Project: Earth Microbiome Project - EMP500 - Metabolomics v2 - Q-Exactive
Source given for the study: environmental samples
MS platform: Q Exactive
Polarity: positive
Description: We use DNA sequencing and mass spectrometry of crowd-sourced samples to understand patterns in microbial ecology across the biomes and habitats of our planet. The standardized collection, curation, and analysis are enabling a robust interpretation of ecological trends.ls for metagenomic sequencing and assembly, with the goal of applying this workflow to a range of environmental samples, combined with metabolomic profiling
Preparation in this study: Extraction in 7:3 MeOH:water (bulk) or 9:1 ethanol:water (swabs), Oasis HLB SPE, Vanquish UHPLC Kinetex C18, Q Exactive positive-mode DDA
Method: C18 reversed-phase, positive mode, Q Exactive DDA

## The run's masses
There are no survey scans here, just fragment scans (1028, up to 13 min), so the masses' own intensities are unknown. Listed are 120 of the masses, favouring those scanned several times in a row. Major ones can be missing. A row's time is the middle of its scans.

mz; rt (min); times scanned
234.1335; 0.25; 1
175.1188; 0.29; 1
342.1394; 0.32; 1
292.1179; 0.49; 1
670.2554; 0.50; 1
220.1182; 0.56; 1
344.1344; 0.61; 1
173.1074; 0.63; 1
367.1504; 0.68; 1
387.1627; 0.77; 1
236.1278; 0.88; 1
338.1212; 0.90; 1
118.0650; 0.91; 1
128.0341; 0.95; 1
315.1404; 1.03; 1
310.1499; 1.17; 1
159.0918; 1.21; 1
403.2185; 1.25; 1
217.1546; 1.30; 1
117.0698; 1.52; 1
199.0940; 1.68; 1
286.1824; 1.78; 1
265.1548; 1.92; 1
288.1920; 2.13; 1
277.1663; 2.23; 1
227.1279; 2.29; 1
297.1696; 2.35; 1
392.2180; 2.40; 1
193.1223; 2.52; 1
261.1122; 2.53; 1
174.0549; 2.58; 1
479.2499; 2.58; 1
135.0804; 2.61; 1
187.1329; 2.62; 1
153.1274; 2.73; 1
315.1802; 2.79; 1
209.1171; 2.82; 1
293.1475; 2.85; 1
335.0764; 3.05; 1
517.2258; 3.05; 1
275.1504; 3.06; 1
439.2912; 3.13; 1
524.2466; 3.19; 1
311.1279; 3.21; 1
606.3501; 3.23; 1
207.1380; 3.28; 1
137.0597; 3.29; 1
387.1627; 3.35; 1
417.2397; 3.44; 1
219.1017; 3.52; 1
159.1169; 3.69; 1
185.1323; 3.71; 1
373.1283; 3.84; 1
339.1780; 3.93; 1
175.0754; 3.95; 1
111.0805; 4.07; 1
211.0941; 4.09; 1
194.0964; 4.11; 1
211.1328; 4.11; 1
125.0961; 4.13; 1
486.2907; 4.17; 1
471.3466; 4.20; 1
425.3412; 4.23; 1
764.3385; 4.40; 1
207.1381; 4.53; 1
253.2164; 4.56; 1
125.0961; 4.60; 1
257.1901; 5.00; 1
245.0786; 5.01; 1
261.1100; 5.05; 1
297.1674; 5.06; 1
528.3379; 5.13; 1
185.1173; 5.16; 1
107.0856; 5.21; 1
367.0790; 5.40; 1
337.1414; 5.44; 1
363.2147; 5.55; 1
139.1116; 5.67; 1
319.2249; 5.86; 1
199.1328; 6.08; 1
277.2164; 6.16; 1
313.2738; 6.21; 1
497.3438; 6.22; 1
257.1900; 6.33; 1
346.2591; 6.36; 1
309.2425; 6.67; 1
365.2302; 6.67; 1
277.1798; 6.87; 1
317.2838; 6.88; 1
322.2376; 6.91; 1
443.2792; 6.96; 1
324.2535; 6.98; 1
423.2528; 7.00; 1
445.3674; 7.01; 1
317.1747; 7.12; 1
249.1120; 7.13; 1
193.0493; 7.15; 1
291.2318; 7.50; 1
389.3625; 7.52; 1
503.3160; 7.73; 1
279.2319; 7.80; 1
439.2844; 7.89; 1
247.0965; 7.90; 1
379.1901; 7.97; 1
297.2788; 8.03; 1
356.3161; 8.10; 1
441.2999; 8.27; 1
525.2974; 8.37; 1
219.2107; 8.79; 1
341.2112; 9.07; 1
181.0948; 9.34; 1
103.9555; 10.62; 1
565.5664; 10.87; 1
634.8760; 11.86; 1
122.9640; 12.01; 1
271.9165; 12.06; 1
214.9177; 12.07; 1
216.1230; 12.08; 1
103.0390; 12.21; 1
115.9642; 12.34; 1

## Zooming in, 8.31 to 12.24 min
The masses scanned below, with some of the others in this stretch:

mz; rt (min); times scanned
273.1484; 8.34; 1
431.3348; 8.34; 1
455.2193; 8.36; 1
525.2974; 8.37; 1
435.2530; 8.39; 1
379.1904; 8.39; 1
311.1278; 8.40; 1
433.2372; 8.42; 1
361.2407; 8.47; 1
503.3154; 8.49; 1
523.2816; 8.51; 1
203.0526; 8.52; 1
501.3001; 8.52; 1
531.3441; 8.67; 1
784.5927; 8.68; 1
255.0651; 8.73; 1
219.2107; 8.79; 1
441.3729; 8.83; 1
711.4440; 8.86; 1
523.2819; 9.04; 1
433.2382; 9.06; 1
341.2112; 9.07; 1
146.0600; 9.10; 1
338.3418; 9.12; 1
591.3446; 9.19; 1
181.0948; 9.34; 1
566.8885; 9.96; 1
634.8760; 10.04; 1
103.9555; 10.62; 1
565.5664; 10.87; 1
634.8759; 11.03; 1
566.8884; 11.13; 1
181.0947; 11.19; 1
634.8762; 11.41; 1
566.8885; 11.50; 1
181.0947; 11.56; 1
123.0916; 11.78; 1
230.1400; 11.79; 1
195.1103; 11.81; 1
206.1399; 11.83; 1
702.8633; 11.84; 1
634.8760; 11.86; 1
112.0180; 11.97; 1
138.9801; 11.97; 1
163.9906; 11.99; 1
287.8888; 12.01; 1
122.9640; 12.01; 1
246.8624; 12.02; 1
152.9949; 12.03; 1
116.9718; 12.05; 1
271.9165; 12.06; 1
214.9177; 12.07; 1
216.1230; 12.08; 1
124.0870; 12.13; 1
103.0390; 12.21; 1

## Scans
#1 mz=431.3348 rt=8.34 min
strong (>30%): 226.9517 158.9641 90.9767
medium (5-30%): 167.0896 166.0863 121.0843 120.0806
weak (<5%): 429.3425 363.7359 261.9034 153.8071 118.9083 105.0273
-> Small ions: 166.0863 C9H12NO2+, 120.0806 C8H10N+. Possible markers: 120.0806 (phenylalanine immonium).

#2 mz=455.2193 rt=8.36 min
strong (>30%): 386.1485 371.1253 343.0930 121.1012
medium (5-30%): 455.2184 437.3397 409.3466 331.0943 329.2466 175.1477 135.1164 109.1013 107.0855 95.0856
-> Likely formula C28H32O4 ([M+Na]+, ion C28H32NaO4+). This scan alone may not settle the call. Estimated probability 0.87.
Ranked candidates for C28H32O4 [M+Na]+: 0.38 CC(C)=CCC1(CC=C(C)C)C(O)=C(C(=O)c2ccccc2)C(=O)C2=C1OC(C)(C)C=C2; 0.03 CC(C)=CCOc1cccc2c(=O)c3c(OCC=C(C)C)c(CC=C(C)C)ccc3oc12; 0.59 other

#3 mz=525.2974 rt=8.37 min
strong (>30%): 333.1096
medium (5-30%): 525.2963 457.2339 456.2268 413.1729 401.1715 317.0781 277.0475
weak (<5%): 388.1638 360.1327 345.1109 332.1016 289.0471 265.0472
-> Likely formula C33H42O4 ([M+Na]+, ion C33H42NaO4+). Estimated probability 0.85.

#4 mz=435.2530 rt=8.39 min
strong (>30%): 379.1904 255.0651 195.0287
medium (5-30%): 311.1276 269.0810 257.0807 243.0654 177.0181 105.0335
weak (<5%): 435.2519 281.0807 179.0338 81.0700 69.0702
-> Precursor loses C4H8 to 379.1904. Ion formula probably C28H35O4+. Estimated probability 0.80. Likely class: Benzene and substituted derivatives.

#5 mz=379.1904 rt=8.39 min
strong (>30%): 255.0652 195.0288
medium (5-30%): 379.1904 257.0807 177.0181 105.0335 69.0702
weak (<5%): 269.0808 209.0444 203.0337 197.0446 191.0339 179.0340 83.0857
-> Ion formula probably C24H27O4+.

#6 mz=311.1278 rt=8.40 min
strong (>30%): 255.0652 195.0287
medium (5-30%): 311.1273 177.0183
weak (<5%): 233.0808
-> Precursor loses C4H8 to 255.0652. Ion formula C19H19O4+; adduct and structure open. May be an in-source fragment.

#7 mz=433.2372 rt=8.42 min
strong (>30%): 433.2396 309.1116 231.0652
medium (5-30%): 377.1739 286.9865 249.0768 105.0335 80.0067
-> Elutes with scan 2, and the two masses fit one molecule, C28H32O4, as [M+Na]+ there and [M+H]+ here. The ion is then C28H33O4+.
Ranked candidates for C28H32O4 [M+H]+: 0.04 C=C(C)C(CC=C(C)C)Cc1c(O)c2c(c(C(=O)c3ccccc3)c1O)OC(C)(C)C=C2 (in silico); 0.04 CC(C)=CCCC(C)=CCc1c(O)c2c(c(C(=O)c3ccccc3)c1O)OC(C)(C)C=C2 (in silico); 0.03 CC(C)=CCCC(C)=CCc1c(O)c(C(=O)c2ccccc2)c(O)c2c1OC(C)(C)C=C2 (in silico); 0.89 other

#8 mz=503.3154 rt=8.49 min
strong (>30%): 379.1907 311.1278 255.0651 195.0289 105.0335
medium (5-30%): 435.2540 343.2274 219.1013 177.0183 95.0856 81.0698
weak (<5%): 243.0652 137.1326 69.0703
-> Ion formula probably C33H43O4+. Estimated probability 0.83.

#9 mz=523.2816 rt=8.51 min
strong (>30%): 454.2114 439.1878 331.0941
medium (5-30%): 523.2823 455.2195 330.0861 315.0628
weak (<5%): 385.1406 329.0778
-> Likely formula C33H40O4 ([M+Na]+, ion C33H40NaO4+). Estimated probability 0.73.
Ranked candidates for C33H40O4 [M+Na]+: 0.09 CC(C)=CCC1CC2(CC=C(C)C)C(=O)C3=C(OC(C)(C)C=C3)C(C(=O)c3ccccc3)(C2=O)C1(C)C; 0.07 CC(C)=CCCC(C)=CCC1(CC=C(C)C)C(O)=C(C(=O)c2ccccc2)C(=O)C2=C1OC(C)(C)C=C2 (in silico); 0.04 C=C(C)C1CC23CC(CC=C(C)C)C(C)(C)C(CC=C(C)C)(C(=O)C(C(=O)c4ccccc4)=C2O1)C3=O; 0.03 CC(C)=CCC1CC2(CC=C(C)C)C(=O)c3c(oc4ccccc4c3=O)C(CC=C(C)C)(C2=O)C1(C)C (in silico); 0.77 other

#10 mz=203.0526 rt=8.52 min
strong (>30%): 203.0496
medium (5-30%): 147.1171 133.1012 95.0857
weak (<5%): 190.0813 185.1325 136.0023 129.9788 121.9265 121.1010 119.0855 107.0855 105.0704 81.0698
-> Small ions: 105.0704 C8H9+.

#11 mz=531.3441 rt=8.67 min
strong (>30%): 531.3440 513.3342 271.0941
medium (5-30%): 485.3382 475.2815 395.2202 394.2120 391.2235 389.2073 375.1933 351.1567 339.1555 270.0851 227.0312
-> Precursor loses H2O to 513.3342, CH2O2 to 485.3382, C4H8 to 475.2815.

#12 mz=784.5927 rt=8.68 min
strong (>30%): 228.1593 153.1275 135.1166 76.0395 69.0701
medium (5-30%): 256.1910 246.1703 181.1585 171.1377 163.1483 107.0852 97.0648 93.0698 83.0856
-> Small ions: 153.1275 C10H17O+, 135.1166 C10H15+, 83.0856 C6H11+, 76.0395 C2H6NO2+, 69.0701 C5H9+.

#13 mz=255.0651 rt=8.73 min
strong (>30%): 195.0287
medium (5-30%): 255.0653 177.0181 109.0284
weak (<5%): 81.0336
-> Precursor loses C6H6 to 177.0181. Ion formula C15H11O4+; adduct and structure open. May be an in-source fragment. Some main peaks are unassigned, so the spectrum may be mixed.

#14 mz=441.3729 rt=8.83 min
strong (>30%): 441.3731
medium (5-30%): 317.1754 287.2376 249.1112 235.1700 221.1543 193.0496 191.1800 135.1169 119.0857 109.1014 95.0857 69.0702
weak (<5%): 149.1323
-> Ion formula probably C30H49O2+.

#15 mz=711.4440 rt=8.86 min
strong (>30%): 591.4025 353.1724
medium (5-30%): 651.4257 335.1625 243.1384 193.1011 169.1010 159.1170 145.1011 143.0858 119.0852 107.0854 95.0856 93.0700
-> Small ions: 169.1010 C13H13+, 145.1011 C11H13+, 143.0858 C11H11+, 119.0852 C9H11+, 95.0856 C7H11+. Formula candidates: C35H68O12P+, score 0.62; C40H64NaO9+, score 0.25. The first would be C35H67O12P as [M+H]+.

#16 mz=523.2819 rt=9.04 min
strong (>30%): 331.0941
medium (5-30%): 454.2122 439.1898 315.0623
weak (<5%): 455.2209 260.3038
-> Likely formula C33H40O4 ([M+Na]+, ion C33H40NaO4+). Estimated probability 0.72.
Ranked candidates for C33H40O4 [M+Na]+: 0.09 CC(C)=CCC1CC2(CC=C(C)C)C(=O)C3=C(OC(C)(C)C=C3)C(C(=O)c3ccccc3)(C2=O)C1(C)C; 0.07 CC(C)=CCCC(C)=CCC1(CC=C(C)C)C(O)=C(C(=O)c2ccccc2)C(=O)C2=C1OC(C)(C)C=C2 (in silico); 0.04 C=C(C)C1CC23CC(CC=C(C)C)C(C)(C)C(CC=C(C)C)(C(=O)C(C(=O)c4ccccc4)=C2O1)C3=O; 0.03 CC(C)=CCC1CC2(CC=C(C)C)C(=O)c3c(oc4ccccc4c3=O)C(CC=C(C)C)(C2=O)C1(C)C (in silico); 0.77 other

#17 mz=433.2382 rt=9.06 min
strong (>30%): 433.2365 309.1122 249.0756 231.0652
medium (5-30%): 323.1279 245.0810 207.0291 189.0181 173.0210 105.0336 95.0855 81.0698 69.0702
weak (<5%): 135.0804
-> Likely formula C28H32O4 ([M+H]+, ion C28H33O4+). Estimated probability 0.87. Likely class: Benzene and substituted derivatives.
Ranked candidates for C28H32O4 [M+H]+: 0.04 C=C(C)C(CC=C(C)C)Cc1c(O)c2c(c(C(=O)c3ccccc3)c1O)OC(C)(C)C=C2 (in silico); 0.04 CC(C)=CCCC(C)=CCc1c(O)c2c(c(C(=O)c3ccccc3)c1O)OC(C)(C)C=C2 (in silico); 0.03 CC(C)=CCCC(C)=CCc1c(O)c(C(=O)c2ccccc2)c(O)c2c1OC(C)(C)C=C2 (in silico); 0.89 other

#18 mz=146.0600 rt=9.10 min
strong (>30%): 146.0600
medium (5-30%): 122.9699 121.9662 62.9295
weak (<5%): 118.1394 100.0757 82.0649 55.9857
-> Ion formula probably C9H8NO+. This spectrum alone may not be enough to confirm it.

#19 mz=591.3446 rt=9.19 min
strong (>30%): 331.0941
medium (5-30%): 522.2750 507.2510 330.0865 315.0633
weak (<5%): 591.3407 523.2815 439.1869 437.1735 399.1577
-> Ion formula probably C38H48NaO4+. Estimated probability 0.65.

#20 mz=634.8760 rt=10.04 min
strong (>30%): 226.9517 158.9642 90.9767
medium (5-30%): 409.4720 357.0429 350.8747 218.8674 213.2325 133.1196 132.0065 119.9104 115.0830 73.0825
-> Reads as salt cluster ion. Estimated probability 0.80.

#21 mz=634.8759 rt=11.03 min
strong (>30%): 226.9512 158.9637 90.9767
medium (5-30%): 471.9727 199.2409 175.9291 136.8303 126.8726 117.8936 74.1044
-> Reads as salt cluster ion. Estimated probability 0.80.

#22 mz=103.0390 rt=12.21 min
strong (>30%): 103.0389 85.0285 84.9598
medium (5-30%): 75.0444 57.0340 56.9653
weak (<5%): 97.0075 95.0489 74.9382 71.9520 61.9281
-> Precursor loses H2O to 85.0285, CO to 75.0444, CH2O2 to 57.0340. Likely formula C4H6O3 ([M+H]+, ion C4H7O3+).

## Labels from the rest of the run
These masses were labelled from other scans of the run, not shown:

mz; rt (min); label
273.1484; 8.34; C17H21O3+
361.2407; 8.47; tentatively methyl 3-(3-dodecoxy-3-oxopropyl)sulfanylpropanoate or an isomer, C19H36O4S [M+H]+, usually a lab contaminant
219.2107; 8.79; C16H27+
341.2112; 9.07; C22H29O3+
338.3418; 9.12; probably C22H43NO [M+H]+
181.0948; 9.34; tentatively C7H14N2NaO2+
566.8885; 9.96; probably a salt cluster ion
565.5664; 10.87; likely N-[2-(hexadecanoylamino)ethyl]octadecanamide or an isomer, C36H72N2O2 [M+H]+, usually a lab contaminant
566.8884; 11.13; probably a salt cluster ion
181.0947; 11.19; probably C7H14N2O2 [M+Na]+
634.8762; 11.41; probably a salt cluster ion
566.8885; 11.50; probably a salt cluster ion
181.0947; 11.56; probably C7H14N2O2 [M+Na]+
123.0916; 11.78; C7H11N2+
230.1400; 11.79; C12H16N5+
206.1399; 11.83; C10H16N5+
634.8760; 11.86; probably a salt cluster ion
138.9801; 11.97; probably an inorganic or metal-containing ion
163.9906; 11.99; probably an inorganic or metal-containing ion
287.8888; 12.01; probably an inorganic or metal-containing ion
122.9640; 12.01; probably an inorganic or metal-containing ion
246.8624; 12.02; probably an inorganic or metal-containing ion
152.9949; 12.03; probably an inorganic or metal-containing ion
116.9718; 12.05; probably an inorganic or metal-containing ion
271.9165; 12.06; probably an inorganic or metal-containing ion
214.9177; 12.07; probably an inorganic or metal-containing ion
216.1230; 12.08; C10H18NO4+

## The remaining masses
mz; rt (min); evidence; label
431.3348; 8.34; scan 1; not assigned
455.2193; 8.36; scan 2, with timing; probably [M+Na]+ of the molecule that gives 433.2372 (C28H32O4)
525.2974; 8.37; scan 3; probably C33H42O4 [M+Na]+
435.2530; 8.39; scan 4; tentatively C28H35O4+
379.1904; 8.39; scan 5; tentatively C24H27O4+
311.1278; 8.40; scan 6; probably C19H19O4+
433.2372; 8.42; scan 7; probably C28H32O4 [M+H]+
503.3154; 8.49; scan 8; tentatively C33H43O4+
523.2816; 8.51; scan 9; probably C33H40O4 [M+Na]+
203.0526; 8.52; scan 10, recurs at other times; not assigned (perhaps background, or a peak's tail)
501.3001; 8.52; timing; probably [M+H]+ of the molecule that gives 523.2816 (C33H40O4)
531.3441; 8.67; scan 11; not assigned
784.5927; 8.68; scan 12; not assigned
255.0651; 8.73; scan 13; probably C15H11O4+ (the spectrum may be mixed)
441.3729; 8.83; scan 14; tentatively C30H49O2+
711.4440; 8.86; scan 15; not assigned
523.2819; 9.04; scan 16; probably C33H40O4 [M+Na]+
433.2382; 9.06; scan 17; probably C28H32O4 [M+H]+
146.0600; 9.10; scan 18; tentatively C9H8NO+
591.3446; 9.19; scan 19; tentatively C38H48NaO4+
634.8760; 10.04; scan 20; probably a salt cluster ion
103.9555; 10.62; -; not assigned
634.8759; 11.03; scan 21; probably a salt cluster ion
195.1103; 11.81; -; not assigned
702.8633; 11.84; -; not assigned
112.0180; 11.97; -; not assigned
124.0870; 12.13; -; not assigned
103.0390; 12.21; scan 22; probably C4H6O3 [M+H]+

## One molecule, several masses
- At 8.42 min, 2 masses probably come from one molecule, C28H32O4: 433.2372 [M+H]+ and 455.2193 [M+Na]+.
- At 8.51 min, 2 masses probably come from one molecule, C33H40O4: 523.2816 [M+Na]+ and 501.3001 [M+H]+.